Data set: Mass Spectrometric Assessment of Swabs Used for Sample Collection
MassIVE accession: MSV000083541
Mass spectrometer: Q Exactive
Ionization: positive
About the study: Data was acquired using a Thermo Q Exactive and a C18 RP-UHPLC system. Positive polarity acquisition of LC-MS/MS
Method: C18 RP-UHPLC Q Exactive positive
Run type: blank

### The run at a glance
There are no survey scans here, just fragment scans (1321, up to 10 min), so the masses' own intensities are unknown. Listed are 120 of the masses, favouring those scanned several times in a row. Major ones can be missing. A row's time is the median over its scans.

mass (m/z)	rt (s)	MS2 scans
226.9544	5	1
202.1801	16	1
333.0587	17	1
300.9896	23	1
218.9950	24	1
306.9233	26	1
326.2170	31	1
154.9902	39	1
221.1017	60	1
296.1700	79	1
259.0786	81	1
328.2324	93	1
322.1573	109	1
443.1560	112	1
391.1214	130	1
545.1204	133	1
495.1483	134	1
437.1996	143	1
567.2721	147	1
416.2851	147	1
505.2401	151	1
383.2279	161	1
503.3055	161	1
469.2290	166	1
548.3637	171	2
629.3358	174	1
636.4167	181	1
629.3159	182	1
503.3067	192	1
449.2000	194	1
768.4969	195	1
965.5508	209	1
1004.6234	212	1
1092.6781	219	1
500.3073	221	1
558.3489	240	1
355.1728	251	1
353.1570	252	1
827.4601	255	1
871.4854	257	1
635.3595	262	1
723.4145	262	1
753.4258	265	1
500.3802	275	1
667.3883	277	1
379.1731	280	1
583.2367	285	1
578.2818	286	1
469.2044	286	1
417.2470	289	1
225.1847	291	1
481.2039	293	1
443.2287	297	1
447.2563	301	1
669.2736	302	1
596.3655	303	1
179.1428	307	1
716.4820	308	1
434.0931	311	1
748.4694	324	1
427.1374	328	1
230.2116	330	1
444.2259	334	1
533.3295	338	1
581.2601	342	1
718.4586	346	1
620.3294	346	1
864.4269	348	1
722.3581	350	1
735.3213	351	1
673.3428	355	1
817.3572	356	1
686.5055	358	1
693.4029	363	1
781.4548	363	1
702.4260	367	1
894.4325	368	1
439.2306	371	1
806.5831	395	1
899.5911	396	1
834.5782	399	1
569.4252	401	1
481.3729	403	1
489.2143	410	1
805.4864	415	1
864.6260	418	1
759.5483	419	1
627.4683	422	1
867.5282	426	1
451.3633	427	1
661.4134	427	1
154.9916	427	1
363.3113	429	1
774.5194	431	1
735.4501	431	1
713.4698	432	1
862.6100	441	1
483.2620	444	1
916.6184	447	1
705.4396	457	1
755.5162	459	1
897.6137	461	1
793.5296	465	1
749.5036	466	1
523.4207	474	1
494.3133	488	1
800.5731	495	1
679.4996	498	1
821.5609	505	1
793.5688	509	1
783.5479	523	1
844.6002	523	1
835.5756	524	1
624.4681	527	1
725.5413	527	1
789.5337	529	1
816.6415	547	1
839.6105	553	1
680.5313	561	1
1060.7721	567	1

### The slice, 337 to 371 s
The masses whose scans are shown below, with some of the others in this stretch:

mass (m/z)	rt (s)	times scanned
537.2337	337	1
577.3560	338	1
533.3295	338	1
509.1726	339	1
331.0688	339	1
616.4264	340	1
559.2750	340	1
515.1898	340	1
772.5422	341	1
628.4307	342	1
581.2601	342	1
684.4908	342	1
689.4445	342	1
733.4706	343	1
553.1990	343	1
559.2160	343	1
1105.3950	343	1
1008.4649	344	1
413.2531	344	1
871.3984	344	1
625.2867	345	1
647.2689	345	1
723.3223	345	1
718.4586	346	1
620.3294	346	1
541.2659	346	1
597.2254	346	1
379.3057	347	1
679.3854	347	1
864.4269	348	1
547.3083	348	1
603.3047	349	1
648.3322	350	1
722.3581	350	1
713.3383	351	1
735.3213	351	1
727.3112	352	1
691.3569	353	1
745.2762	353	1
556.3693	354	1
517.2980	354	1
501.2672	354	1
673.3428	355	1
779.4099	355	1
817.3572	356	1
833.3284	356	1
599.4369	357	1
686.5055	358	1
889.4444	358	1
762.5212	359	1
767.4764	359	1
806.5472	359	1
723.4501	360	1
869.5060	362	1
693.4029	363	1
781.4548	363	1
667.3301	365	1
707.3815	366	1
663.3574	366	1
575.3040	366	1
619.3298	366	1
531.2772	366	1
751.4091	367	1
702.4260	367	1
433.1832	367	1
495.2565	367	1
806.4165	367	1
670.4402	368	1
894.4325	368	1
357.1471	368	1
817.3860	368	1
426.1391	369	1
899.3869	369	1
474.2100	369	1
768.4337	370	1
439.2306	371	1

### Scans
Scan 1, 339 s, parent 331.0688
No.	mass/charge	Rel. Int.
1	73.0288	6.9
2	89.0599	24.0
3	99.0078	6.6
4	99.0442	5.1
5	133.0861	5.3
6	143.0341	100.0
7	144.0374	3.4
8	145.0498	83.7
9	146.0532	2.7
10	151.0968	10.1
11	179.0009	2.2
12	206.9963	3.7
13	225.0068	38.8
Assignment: C10H19O10S+; most likely C10H18O10S as [M+H]+. No structure assigned.
Ranked candidates for C10H18O10S [M+H]+:
- O=C(CC(C(=O)O)S(=O)(=O)O)OCCOCCOCCO: 31%
- O=C(O)CC(C(=O)OCCOCCOCCO)S(=O)(=O)O (in silico): 13%
- none of these: 56%
Peak assignments:
- 73.0288 C3H5O2+
- 89.0599 C4H9O2+
- 99.0078 C4H3O3+
- 99.0442 C5H7O2+
- 143.0341 C6H7O4+
- 145.0498 C6H9O4+
- 151.0968 C6H15O4+
- 225.0068 C6H9O7S+

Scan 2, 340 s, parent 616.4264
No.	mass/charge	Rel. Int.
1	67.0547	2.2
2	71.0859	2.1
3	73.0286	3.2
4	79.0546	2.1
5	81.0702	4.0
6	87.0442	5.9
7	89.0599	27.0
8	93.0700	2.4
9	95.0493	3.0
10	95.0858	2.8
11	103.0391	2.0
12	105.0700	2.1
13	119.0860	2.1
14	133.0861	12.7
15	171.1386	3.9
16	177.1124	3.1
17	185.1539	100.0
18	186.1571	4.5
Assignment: [M+NH4]+ of C29H58O12; best candidate, uncertain: CCCCCCCCC(=O)OCCOCCOCCOCCOCCOCCOCCOCCOCCOCCO. Class: Fatty Acyls.
Ranked candidates for C29H58O12 [M+NH4]+:
- CCCCCCCCC(=O)OCCOCCOCCOCCOCCOCCOCCOCCOCCOCCO: 62%
- none of these: 38%
Peak assignments:
- 81.0702 C6H9+
- 87.0442 C4H7O2+
- 89.0599 C4H9O2+
- 185.1539 C11H21O2+

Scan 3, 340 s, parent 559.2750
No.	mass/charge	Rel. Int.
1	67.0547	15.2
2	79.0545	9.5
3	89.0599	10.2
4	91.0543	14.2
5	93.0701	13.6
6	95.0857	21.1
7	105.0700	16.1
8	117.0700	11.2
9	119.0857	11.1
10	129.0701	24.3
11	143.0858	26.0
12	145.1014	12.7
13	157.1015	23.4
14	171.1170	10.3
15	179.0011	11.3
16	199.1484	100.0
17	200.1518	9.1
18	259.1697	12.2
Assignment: Best ion formula, uncertain: C27H43O12+.
Peak assignments:
- 67.0547 C5H7+
- 79.0545 C6H7+
- 89.0599 C4H9O2+
- 91.0543 C7H7+
- 93.0701 C7H9+
- 95.0857 C7H11+
- 105.0700 C8H9+
- 117.0700 C9H9+
- 119.0857 C9H11+
- 129.0701 C10H9+
- 143.0858 C11H11+
- 145.1014 C11H13+
- 157.1015 C12H13+
- 171.1170 C13H15+
- 199.1484 C15H19+
- 259.1697 C17H23O2+

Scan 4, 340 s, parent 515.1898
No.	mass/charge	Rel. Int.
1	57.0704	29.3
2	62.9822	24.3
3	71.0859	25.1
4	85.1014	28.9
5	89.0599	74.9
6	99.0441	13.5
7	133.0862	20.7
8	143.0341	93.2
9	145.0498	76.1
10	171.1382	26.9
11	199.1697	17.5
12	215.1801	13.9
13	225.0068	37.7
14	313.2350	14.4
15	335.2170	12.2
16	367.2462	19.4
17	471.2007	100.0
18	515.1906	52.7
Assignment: Precursor loses CO2 to 471.2007. Fragments with one fitting formula: 89.0599 C4H9O2+, 85.1014 C6H13+, 71.0859 C5H11+, 57.0704 C4H9+. Formula: undetermined. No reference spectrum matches.

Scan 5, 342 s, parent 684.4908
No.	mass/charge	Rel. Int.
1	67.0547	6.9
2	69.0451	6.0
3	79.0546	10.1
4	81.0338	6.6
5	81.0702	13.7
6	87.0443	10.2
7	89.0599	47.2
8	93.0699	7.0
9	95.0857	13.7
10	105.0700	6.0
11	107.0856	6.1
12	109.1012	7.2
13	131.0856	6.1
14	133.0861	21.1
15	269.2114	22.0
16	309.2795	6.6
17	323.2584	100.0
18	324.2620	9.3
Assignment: Fragments with one fitting formula: 131.0856 C10H11+, 109.1012 C8H13+, 107.0856 C8H11+, 105.0700 C8H9+, 95.0857 C7H11+, 93.0699 C7H9+, 89.0599 C4H9O2+, 87.0443 C4H7O2+, 81.0702 C6H9+, 81.0338 C5H5O+, 79.0546 C6H7+, 69.0451 C3H5N2+, 67.0547 C5H7+. Ranked ion formulas (unconfirmed): C35H66N5O8+, score 0.24. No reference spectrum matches.

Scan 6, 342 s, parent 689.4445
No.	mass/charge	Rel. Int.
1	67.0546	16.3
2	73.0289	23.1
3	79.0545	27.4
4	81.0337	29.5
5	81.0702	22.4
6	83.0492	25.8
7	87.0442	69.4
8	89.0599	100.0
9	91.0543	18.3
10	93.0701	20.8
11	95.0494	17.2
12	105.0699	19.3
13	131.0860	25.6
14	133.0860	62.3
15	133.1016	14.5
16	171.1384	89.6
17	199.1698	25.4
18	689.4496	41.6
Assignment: Fragments with one fitting formula: 171.1384 C10H19O2+, 131.0860 C10H11+, 105.0699 C8H9+, 95.0494 C6H7O+, 93.0701 C7H9+, 91.0543 C7H7+, 89.0599 C4H9O2+, 87.0442 C4H7O2+, 83.0492 C5H7O+, 81.0702 C6H9+, 81.0337 C5H5O+, 79.0545 C6H7+, 73.0289 C3H5O2+, 67.0546 C5H7+. Ranked ion formulas (unconfirmed): C36H65O12+, score 0.17. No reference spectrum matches.

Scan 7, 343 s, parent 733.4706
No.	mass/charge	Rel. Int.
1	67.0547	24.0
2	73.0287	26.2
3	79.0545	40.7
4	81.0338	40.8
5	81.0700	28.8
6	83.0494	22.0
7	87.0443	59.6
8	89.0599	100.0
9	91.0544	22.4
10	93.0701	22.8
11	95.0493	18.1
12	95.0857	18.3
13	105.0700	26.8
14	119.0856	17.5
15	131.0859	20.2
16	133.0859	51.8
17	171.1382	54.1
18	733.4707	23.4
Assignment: Fragments with one fitting formula: 171.1382 C10H19O2+, 131.0859 C10H11+, 119.0856 C9H11+, 105.0700 C8H9+, 95.0857 C7H11+, 95.0493 C6H7O+, 93.0701 C7H9+, 91.0544 C7H7+, 89.0599 C4H9O2+, 87.0443 C4H7O2+, 83.0494 C5H7O+, 81.0700 C6H9+, 81.0338 C5H5O+, 79.0545 C6H7+, 73.0287 C3H5O2+, 67.0547 C5H7+. Ranked ion formulas (unconfirmed): C38H69O13+, score 0.17. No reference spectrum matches.

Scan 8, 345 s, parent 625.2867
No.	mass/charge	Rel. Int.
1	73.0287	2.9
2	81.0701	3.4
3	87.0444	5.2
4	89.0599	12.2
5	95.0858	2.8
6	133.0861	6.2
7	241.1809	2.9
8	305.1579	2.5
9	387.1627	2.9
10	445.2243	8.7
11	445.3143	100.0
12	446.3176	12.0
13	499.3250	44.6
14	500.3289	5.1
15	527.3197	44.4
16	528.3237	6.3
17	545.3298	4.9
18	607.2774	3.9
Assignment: C26H50NaO13S+; most likely C26H50O13S as [M+Na]+. No structure assigned. Another ion of the same compound would help confirm this.
Peak assignments:
- 87.0444 C4H7O2+
- 89.0599 C4H9O2+
- 445.2243 C20H38NaO7S+
- 499.3250 C25H48NaO8+
- 527.3197 C26H48NaO9+ (H2O4S lost)
- 545.3298 C26H50NaO10+ (SO3 lost)

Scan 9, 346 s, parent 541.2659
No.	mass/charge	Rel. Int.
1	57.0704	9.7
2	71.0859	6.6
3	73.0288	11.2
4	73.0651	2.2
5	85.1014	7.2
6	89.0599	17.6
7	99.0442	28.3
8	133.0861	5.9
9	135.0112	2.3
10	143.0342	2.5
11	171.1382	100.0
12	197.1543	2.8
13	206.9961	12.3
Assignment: Fragments with one fitting formula: 171.1382 C10H19O2+, 99.0442 C5H7O2+, 89.0599 C4H9O2+, 85.1014 C6H13+, 73.0288 C3H5O2+, 71.0859 C5H11+, 57.0704 C4H9+. Formula: undetermined. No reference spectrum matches.

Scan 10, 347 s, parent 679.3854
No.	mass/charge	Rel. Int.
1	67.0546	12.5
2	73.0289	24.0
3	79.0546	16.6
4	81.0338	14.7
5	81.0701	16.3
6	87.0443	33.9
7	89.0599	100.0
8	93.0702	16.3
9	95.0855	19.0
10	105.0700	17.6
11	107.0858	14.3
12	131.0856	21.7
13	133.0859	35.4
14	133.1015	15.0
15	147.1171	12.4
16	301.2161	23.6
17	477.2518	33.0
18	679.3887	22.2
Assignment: Ranked ion formulas (unconfirmed): C40H55O9+, score 0.65. The first would be C40H54O9 as [M+H]+. Assuming C40H55O9+: assigned ions: 301.2161 C20H29O2+, 147.1171 C11H15+, 131.0856 C10H11+, 107.0858 C8H11+, 105.0700 C8H9+, 95.0855 C7H11+, 93.0702 C7H9+, 87.0443 C4H7O2+, 81.0701 C6H9+, 81.0338 C5H5O+, 79.0546 C6H7+, 73.0289 C3H5O2+, 67.0546 C5H7+. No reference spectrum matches.

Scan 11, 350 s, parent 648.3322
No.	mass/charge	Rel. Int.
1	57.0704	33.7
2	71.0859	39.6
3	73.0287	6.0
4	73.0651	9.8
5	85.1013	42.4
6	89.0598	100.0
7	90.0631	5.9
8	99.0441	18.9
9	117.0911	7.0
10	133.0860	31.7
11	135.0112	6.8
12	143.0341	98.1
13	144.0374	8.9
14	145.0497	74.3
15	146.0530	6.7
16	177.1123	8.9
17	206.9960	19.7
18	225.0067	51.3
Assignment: Fragments with one fitting formula: 117.0911 C6H13O2+, 99.0441 C5H7O2+, 89.0598 C4H9O2+, 85.1013 C6H13+, 73.0651 C4H9O+, 73.0287 C3H5O2+, 71.0859 C5H11+, 57.0704 C4H9+. Formula: undetermined. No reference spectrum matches.

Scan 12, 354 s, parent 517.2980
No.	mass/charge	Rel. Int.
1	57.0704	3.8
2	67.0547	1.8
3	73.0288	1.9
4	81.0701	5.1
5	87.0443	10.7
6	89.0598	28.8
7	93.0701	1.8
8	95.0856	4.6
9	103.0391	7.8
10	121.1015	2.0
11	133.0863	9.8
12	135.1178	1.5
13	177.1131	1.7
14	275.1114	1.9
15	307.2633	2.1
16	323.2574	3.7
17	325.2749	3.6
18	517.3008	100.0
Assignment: C24H46NaO10+; most likely C24H46O10 as [M+Na]+. No structure assigned. Another ion of the same compound would help confirm this.
Peak assignments:
- 57.0704 C4H9+
- 67.0547 C5H7+
- 73.0288 C3H5O2+
- 81.0701 C6H9+
- 87.0443 C4H7O2+
- 89.0598 C4H9O2+
- 93.0701 C7H9+
- 95.0856 C7H11+
- 103.0391 C4H7O3+
- 121.1015 C9H13+
- 135.1178 C10H15+
- 275.1114 C10H20NaO7+
- 307.2633 C20H35O2+
- 325.2749 C20H37O3+
- 517.3008 C24H46NaO10+ (precursor)

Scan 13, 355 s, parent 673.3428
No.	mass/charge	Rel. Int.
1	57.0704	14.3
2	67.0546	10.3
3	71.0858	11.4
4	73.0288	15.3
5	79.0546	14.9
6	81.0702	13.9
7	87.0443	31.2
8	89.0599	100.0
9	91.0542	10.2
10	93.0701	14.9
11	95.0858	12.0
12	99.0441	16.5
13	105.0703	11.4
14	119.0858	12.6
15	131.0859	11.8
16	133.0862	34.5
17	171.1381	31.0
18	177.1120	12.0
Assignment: Ranked ion formulas (unconfirmed): C33H53O14+, score 0.75. The first would be C33H52O14 as [M+H]+. Assuming C33H53O14+: fragments: 171.1381 C10H19O2+, 131.0859 C10H11+, 119.0858 C9H11+, 105.0703 C8H9+, 99.0441 C5H7O2+, 95.0858 C7H11+, 93.0701 C7H9+, 91.0542 C7H7+, 89.0599 C4H9O2+, 87.0443 C4H7O2+, 81.0702 C6H9+, 79.0546 C6H7+, 73.0288 C3H5O2+, 71.0858 C5H11+, 67.0546 C5H7+, 57.0704 C4H9+. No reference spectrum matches.

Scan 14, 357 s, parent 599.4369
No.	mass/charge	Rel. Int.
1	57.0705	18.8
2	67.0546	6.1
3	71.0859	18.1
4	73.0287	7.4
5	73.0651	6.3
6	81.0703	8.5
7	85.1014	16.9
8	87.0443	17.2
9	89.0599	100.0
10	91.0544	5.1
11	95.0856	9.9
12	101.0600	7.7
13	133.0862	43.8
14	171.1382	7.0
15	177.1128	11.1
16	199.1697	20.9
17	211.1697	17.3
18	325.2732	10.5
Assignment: Tentatively CCCCCCCCCCOCCOCCOCCOCCOCCOCCOCCOCCOCCOCCO or a related isomer (C30H62O11, [M+H]+). Class: Organooxygen compounds. This scan alone may not settle the call.
Peak assignments:
- 57.0705 C4H9+
- 67.0546 C5H7+
- 71.0859 C5H11+
- 73.0287 C3H5O2+
- 73.0651 C4H9O+
- 81.0703 C6H9+
- 85.1014 C6H13+
- 87.0443 C4H7O2+
- 89.0599 C4H9O2+
- 91.0544 C7H7+
- 95.0856 C7H11+
- 101.0600 C5H9O2+
- 171.1382 C10H19O2+
- 199.1697 C12H23O2+
- 211.1697 C13H23O2+
- 325.2732 C20H37O3+

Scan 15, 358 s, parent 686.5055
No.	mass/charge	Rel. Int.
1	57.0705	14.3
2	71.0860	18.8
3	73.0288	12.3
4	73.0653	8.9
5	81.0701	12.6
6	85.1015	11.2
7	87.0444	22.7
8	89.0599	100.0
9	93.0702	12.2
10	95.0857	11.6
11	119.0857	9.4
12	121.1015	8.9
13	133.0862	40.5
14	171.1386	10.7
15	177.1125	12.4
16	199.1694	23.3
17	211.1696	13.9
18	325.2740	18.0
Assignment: C34H72NO12+; most likely C34H68O12 as [M+NH4]+. No structure assigned.
Ranked candidates for C34H68O12 [M+NH4]+:
- CCCCCCCCCC(=O)OCCOCCOCCOCCOCCOCCOCCOCCOCCOCCOCCCC: 26%
- CCCCCCCCCCCCCC(=O)OCCOCCOCCOCCOCCOCCOCCOCCOCCOCCO: 5%
- none of these: 69%
Peak assignments:
- 57.0705 C4H9+
- 71.0860 C5H11+
- 73.0288 C3H5O2+
- 73.0653 C4H9O+
- 81.0701 C6H9+
- 85.1015 C6H13+
- 87.0444 C4H7O2+
- 89.0599 C4H9O2+
- 93.0702 C7H9+
- 95.0857 C7H11+
- 119.0857 C9H11+
- 121.1015 C9H13+
- 171.1386 C10H19O2+
- 199.1694 C12H23O2+
- 211.1696 C13H23O2+
- 325.2740 C20H37O3+

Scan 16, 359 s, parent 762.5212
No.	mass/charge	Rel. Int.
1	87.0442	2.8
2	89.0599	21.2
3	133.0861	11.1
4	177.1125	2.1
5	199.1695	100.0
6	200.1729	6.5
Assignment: Likely CCCCCCCCCC(=O)OCCOCCOCCOCCOCCOCCOCCOCCOCCOCCOCCOCCOCCO (C36H72O15, [M+NH4]+). Class: Fatty Acyls.
Ranked candidates for C36H72O15 [M+NH4]+:
- CCCCCCCCCC(=O)OCCOCCOCCOCCOCCOCCOCCOCCOCCOCCOCCOCCOCCO: 73%
- none of these: 27%
Peak assignments:
- 89.0599 C4H9O2+ (piece *CCOCCO)
- 199.1695 C12H23O2+ (piece *CCOC(=O)CCCCCCCCC)

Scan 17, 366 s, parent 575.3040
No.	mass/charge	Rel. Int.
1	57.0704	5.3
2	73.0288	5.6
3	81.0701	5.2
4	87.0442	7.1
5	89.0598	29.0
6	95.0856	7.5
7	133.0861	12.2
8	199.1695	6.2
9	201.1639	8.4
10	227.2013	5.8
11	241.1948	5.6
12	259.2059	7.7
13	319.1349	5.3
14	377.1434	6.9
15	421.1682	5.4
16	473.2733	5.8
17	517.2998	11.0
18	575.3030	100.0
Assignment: Fragments with one fitting formula: 95.0856 C7H11+, 89.0598 C4H9O2+, 87.0442 C4H7O2+, 81.0701 C6H9+, 73.0288 C3H5O2+, 57.0704 C4H9+. Ranked ion formulas (unconfirmed): C32H47O7S+, score 0.16; C26H48NaO12+, score 0.10. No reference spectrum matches.

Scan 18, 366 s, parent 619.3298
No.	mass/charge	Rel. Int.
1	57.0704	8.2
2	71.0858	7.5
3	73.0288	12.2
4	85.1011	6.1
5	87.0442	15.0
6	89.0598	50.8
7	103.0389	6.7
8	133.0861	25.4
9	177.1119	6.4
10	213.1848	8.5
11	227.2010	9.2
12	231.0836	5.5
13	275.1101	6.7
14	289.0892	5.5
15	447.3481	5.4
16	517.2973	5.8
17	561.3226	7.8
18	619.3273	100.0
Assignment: C28H52NaO13+; most likely C28H52O13 as [M+Na]+. No structure assigned. Class: Carboxylic acids and derivatives. Another ion of the same compound would help confirm this.
Peak assignments:
- 57.0704 C4H9+
- 71.0858 C5H11+
- 73.0288 C3H5O2+
- 85.1011 C6H13+
- 87.0442 C4H7O2+
- 89.0598 C4H9O2+
- 103.0389 C4H7O3+
- 213.1848 C13H25O2+
- 227.2010 C14H27O2+
- 231.0836 C8H16NaO6+
- 275.1101 C10H20NaO7+
- 289.0892 C10H18NaO8+
- 517.2973 C24H46NaO10+
- 561.3226 C26H50NaO11+ (C2H2O2 lost)
- 619.3273 C28H52NaO13+ (precursor)

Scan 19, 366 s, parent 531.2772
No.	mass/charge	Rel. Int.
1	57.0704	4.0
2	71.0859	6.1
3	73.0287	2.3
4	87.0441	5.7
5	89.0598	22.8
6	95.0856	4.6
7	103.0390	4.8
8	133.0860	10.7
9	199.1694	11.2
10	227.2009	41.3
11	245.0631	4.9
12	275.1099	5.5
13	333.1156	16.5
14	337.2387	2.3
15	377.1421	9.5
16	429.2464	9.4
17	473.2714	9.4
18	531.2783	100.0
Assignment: Best ion formula, uncertain: C24H44NaO11+.
Peak assignments:
- 57.0704 C4H9+
- 71.0859 C5H11+
- 73.0287 C3H5O2+
- 87.0441 C4H7O2+
- 89.0598 C4H9O2+
- 95.0856 C7H11+
- 103.0390 C4H7O3+
- 199.1694 C12H23O2+
- 227.2009 C14H27O2+
- 245.0631 C8H14NaO7+
- 275.1099 C10H20NaO7+
- 333.1156 C12H22NaO9+
- 337.2387 C20H33O4+
- 377.1421 C14H26NaO10+
- 429.2464 C20H38NaO8+
- 473.2714 C22H42NaO9+ (C2H2O2 lost)
- 531.2783 C24H44NaO11+ (precursor)

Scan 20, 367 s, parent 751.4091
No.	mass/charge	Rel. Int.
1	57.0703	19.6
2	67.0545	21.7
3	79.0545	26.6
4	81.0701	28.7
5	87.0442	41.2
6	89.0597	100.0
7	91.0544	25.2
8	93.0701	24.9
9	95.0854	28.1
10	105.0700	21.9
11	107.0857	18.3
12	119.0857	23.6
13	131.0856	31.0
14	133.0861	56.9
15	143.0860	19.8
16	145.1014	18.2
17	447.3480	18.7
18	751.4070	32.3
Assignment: Fragments with one fitting formula: 145.1014 C11H13+, 143.0860 C11H11+, 131.0856 C10H11+, 119.0857 C9H11+, 107.0857 C8H11+, 105.0700 C8H9+, 95.0854 C7H11+, 93.0701 C7H9+, 91.0544 C7H7+, 89.0597 C4H9O2+, 87.0442 C4H7O2+, 81.0701 C6H9+, 79.0545 C6H7+, 67.0545 C5H7+, 57.0703 C4H9+. Ranked ion formulas (unconfirmed): C36H63O16+, score 0.38. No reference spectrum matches.

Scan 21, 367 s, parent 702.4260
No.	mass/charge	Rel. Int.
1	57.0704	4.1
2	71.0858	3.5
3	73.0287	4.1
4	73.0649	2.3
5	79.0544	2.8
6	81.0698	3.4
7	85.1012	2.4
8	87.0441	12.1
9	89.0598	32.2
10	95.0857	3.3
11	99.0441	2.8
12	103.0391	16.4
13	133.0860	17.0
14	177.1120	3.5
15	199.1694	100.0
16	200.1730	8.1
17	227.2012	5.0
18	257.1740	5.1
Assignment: Fragments with one fitting formula: 103.0391 C4H7O3+, 89.0598 C4H9O2+, 87.0441 C4H7O2+. Ranked ion formulas (unconfirmed): C32H64NO15+, score 0.40. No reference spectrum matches.

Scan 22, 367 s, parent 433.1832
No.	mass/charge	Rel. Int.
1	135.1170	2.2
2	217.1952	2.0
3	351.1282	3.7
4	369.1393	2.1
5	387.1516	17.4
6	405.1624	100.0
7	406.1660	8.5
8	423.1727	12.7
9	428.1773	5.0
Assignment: Best ion formula, uncertain: C21H30NaO8+. Another ion of the same compound would help confirm this. Much of the strong signal is not assigned to this ion.

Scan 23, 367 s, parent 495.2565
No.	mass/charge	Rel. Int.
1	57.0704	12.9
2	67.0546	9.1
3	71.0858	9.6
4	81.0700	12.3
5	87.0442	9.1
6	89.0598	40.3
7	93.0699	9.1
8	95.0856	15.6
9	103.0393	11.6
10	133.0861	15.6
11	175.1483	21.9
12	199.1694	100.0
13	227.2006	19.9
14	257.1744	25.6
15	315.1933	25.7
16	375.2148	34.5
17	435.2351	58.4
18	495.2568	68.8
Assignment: C24H40NaO9+; most likely C24H40O9 as [M+Na]+. No structure assigned.
Peak assignments:
- 57.0704 C4H9+
- 67.0546 C5H7+
- 71.0858 C5H11+
- 81.0700 C6H9+
- 87.0442 C4H7O2+
- 89.0598 C4H9O2+
- 93.0699 C7H9+
- 95.0856 C7H11+
- 103.0393 C4H7O3+
- 175.1483 C13H19+
- 199.1694 C12H23O2+
- 227.2006 C14H27O2+
- 257.1744 C14H25O4+
- 315.1933 C18H28NaO3+
- 375.2148 C20H32NaO5+
- 435.2351 C22H36NaO7+ (C2H4O2 lost)
- 495.2568 C24H40NaO9+ (precursor)

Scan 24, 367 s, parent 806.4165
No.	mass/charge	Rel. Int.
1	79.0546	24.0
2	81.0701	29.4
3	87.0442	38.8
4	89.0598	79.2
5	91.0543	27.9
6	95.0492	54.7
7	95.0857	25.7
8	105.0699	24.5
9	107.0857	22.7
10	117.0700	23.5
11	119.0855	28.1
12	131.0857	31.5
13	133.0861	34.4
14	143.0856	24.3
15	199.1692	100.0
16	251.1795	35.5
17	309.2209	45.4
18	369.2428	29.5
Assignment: Fragments with one fitting formula: 143.0856 C11H11+, 131.0857 C10H11+, 119.0855 C9H11+, 117.0700 C9H9+, 107.0857 C8H11+, 105.0699 C8H9+, 95.0857 C7H11+, 95.0492 C6H7O+, 91.0543 C7H7+, 89.0598 C4H9O2+, 87.0442 C4H7O2+, 81.0701 C6H9+, 79.0546 C6H7+. Formula: undetermined. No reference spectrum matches.

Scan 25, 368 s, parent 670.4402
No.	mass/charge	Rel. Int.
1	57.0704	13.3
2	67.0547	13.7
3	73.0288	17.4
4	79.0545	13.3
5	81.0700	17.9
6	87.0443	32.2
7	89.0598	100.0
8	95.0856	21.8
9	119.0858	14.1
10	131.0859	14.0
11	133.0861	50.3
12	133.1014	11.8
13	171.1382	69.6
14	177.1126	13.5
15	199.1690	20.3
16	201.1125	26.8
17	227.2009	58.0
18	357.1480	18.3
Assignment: Best ion formula, uncertain: C32H64NO13+. Another ion of the same compound would help confirm this.
Peak assignments:
- 57.0704 C4H9+
- 67.0547 C5H7+
- 73.0288 C3H5O2+
- 79.0545 C6H7+
- 81.0700 C6H9+
- 87.0443 C4H7O2+
- 89.0598 C4H9O2+
- 95.0856 C7H11+
- 119.0858 C9H11+
- 131.0859 C10H11+
- 171.1382 C10H19O2+
- 199.1690 C12H23O2+
- 201.1125 C10H17O4+
- 227.2009 C14H27O2+

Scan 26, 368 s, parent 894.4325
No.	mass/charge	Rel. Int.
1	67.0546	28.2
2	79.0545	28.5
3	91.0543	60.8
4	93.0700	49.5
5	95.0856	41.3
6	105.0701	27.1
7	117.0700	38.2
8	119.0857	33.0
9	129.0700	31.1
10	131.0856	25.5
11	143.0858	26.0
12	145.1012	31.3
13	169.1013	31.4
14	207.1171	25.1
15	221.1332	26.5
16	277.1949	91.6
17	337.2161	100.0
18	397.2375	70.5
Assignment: Fragments with one fitting formula: 169.1013 C13H13+, 145.1012 C11H13+, 143.0858 C11H11+, 131.0856 C10H11+, 129.0700 C10H9+, 119.0857 C9H11+, 117.0700 C9H9+, 105.0701 C8H9+, 95.0856 C7H11+, 93.0700 C7H9+, 91.0543 C7H7+, 79.0545 C6H7+, 67.0546 C5H7+. Formula: undetermined. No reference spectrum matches.

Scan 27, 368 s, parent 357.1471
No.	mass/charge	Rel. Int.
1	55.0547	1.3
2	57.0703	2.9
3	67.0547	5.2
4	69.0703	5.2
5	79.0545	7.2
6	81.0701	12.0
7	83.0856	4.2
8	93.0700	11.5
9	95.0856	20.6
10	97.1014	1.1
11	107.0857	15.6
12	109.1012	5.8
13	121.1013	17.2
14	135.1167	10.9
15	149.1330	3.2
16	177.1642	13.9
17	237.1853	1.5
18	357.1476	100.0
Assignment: Fragments with one fitting formula: 149.1330 C11H17+, 135.1167 C10H15+, 121.1013 C9H13+, 109.1012 C8H13+, 107.0857 C8H11+, 97.1014 C7H13+, 95.0856 C7H11+, 93.0700 C7H9+, 83.0856 C6H11+, 81.0701 C6H9+, 79.0545 C6H7+, 69.0703 C5H9+, 67.0547 C5H7+, 57.0703 C4H9+, 55.0547 C4H7+. Ranked ion formulas (unconfirmed): C24H21O3+, score 0.14; C16H25N2O5S+, score 0.10. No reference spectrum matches. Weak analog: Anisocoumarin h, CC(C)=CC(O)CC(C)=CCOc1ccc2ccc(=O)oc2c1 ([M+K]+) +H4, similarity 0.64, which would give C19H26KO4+.

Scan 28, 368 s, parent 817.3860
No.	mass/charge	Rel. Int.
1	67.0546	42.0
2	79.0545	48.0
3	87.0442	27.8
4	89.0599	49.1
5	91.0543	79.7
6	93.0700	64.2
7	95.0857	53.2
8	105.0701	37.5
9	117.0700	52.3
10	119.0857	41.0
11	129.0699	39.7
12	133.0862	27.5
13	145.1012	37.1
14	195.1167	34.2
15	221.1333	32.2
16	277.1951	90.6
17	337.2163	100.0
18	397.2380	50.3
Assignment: Fragments with one fitting formula: 145.1012 C11H13+, 129.0699 C10H9+, 119.0857 C9H11+, 117.0700 C9H9+, 105.0701 C8H9+, 95.0857 C7H11+, 93.0700 C7H9+, 91.0543 C7H7+, 89.0599 C4H9O2+, 87.0442 C4H7O2+, 79.0545 C6H7+, 67.0546 C5H7+. Formula: undetermined. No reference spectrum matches.

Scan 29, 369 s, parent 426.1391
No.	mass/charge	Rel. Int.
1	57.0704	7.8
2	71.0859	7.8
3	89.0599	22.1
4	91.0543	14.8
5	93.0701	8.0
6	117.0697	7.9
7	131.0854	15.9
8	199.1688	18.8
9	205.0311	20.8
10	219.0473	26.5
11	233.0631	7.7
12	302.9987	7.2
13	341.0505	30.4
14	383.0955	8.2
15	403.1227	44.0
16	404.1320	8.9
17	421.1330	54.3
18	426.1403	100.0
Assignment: Fragments with one fitting formula: 131.0854 C10H11+, 117.0697 C9H9+, 93.0701 C7H9+, 91.0543 C7H7+, 89.0599 C4H9O2+, 71.0859 C5H11+, 57.0704 C4H9+. Formula: undetermined. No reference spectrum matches.

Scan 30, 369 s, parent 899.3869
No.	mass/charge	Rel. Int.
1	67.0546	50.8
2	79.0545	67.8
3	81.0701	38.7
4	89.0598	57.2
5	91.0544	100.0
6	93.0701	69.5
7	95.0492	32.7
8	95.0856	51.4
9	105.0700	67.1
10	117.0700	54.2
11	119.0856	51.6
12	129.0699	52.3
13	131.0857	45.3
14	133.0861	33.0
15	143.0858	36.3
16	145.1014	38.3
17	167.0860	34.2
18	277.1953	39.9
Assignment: Fragments with one fitting formula: 145.1014 C11H13+, 143.0858 C11H11+, 131.0857 C10H11+, 129.0699 C10H9+, 119.0856 C9H11+, 117.0700 C9H9+, 105.0700 C8H9+, 95.0856 C7H11+, 93.0701 C7H9+, 91.0544 C7H7+, 89.0598 C4H9O2+, 81.0701 C6H9+, 79.0545 C6H7+, 67.0546 C5H7+. Formula: undetermined. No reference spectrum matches.

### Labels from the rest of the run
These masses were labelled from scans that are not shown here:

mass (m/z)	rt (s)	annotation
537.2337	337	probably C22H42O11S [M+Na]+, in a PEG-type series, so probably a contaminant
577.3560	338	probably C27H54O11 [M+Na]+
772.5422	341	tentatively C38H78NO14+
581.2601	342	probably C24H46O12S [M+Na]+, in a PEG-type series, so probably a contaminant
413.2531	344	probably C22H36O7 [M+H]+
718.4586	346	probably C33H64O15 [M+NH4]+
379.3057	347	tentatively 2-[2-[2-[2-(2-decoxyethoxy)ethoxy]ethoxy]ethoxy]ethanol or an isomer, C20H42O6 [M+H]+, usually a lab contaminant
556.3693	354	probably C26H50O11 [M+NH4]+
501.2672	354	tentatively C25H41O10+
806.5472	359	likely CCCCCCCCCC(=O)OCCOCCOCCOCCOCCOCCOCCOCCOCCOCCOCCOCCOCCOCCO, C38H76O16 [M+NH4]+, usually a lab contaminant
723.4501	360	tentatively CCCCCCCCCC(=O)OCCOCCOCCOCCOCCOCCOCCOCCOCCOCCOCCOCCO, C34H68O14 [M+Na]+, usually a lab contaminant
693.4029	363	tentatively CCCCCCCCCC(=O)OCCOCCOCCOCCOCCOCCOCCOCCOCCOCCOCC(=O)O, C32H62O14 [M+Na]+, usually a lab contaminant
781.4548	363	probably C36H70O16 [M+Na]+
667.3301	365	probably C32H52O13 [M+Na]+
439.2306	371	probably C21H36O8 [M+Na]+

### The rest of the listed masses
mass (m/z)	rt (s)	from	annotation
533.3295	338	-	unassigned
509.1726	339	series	likely a PEG-type polymer or detergent, in a series 44.026 Da apart in neutral mass
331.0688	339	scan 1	probably C10H18O10S [M+H]+
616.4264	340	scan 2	tentatively CCCCCCCCC(=O)OCCOCCOCCOCCOCCOCCOCCOCCOCCOCCO, C29H58O12 [M+NH4]+, usually a lab contaminant
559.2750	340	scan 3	tentatively C27H43O12+
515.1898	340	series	likely a PEG-type polymer or detergent, in a series 44.026 Da apart in neutral mass
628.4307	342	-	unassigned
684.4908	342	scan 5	unassigned
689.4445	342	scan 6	unassigned
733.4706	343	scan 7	unassigned
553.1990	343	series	likely a PEG-type polymer or detergent, in a series 44.026 Da apart in neutral mass
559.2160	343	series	likely a PEG-type polymer or detergent, in a series 44.026 Da apart in neutral mass
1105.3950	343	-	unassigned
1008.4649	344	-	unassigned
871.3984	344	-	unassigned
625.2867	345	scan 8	probably C26H50O13S [M+Na]+, in a PEG-type series, so probably a contaminant
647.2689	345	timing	probably [M+2Na-H]+ of the molecule that gives 625.2867 (C26H50O13S), in a PEG-type series, so probably a contaminant
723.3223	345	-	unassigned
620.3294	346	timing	probably [M+NH4]+ of the molecule that gives 625.2867 (C26H50O13S), in a PEG-type series, so probably a contaminant
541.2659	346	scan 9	unassigned
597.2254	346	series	likely a PEG-type polymer or detergent, in a series 44.026 Da apart in neutral mass
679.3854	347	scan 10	unassigned
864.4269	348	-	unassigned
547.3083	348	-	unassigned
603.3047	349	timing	probably [M+H]+ of the molecule that gives 625.2867 (C26H50O13S), in a PEG-type series, so probably a contaminant
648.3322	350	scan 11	unassigned
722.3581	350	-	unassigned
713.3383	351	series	likely a PEG-type polymer or detergent, in a series 44.026 Da apart in neutral mass
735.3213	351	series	likely a PEG-type polymer or detergent, in a series 44.026 Da apart in neutral mass
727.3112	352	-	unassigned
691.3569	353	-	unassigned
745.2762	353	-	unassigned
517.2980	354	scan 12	probably C24H46O10 [M+Na]+
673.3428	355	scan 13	unassigned
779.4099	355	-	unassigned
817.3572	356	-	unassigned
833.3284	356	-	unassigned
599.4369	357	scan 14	tentatively CCCCCCCCCCOCCOCCOCCOCCOCCOCCOCCOCCOCCOCCO or an isomer, C30H62O11 [M+H]+, usually a lab contaminant
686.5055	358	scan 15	probably C34H68O12 [M+NH4]+
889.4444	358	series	likely a PEG-type polymer or detergent, in a series 44.026 Da apart in neutral mass
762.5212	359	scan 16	likely CCCCCCCCCC(=O)OCCOCCOCCOCCOCCOCCOCCOCCOCCOCCOCCOCCOCCO, C36H72O15 [M+NH4]+, usually a lab contaminant
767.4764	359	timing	probably [M+Na]+ of the molecule that gives 762.5212 (C36H72O15), usually a lab contaminant
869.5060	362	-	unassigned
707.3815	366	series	likely a PEG-type polymer or detergent, in a series 44.026 Da apart in neutral mass
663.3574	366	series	likely a PEG-type polymer or detergent, in a series 44.026 Da apart in neutral mass
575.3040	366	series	likely a PEG-type polymer or detergent, in a series 44.026 Da apart in neutral mass
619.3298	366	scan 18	probably C28H52O13 [M+Na]+, in a PEG-type series, so probably a contaminant
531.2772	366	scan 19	tentatively C24H44NaO11+, in a PEG-type series, so probably a contaminant
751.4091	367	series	likely a PEG-type polymer or detergent, in a series 44.026 Da apart in neutral mass
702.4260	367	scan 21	unassigned
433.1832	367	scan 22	tentatively C21H30NaO8+ (the spectrum may be mixed)
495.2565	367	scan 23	probably C24H40O9 [M+Na]+
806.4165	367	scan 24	unassigned
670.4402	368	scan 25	tentatively C32H64NO13+
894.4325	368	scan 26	unassigned
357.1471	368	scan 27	unassigned
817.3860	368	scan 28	unassigned
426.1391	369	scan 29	unassigned
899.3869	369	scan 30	unassigned
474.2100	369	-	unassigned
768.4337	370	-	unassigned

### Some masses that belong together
- At 345 s, 4 masses probably come from one molecule, C26H50O13S, in a PEG-type series, so probably a contaminant: 625.2867 [M+Na]+, 603.3047 [M+H]+, 620.3294 [M+NH4]+ and 647.2689 [M+2Na-H]+.
- At 359 s, 2 masses probably come from one molecule, likely CCCCCCCCCC(=O)OCCOCCOCCOCCOCCOCCOCCOCCOCCOCCOCCOCCOCCO (C36H72O15), usually a lab contaminant: 762.5212 [M+NH4]+ and 767.4764 [M+Na]+.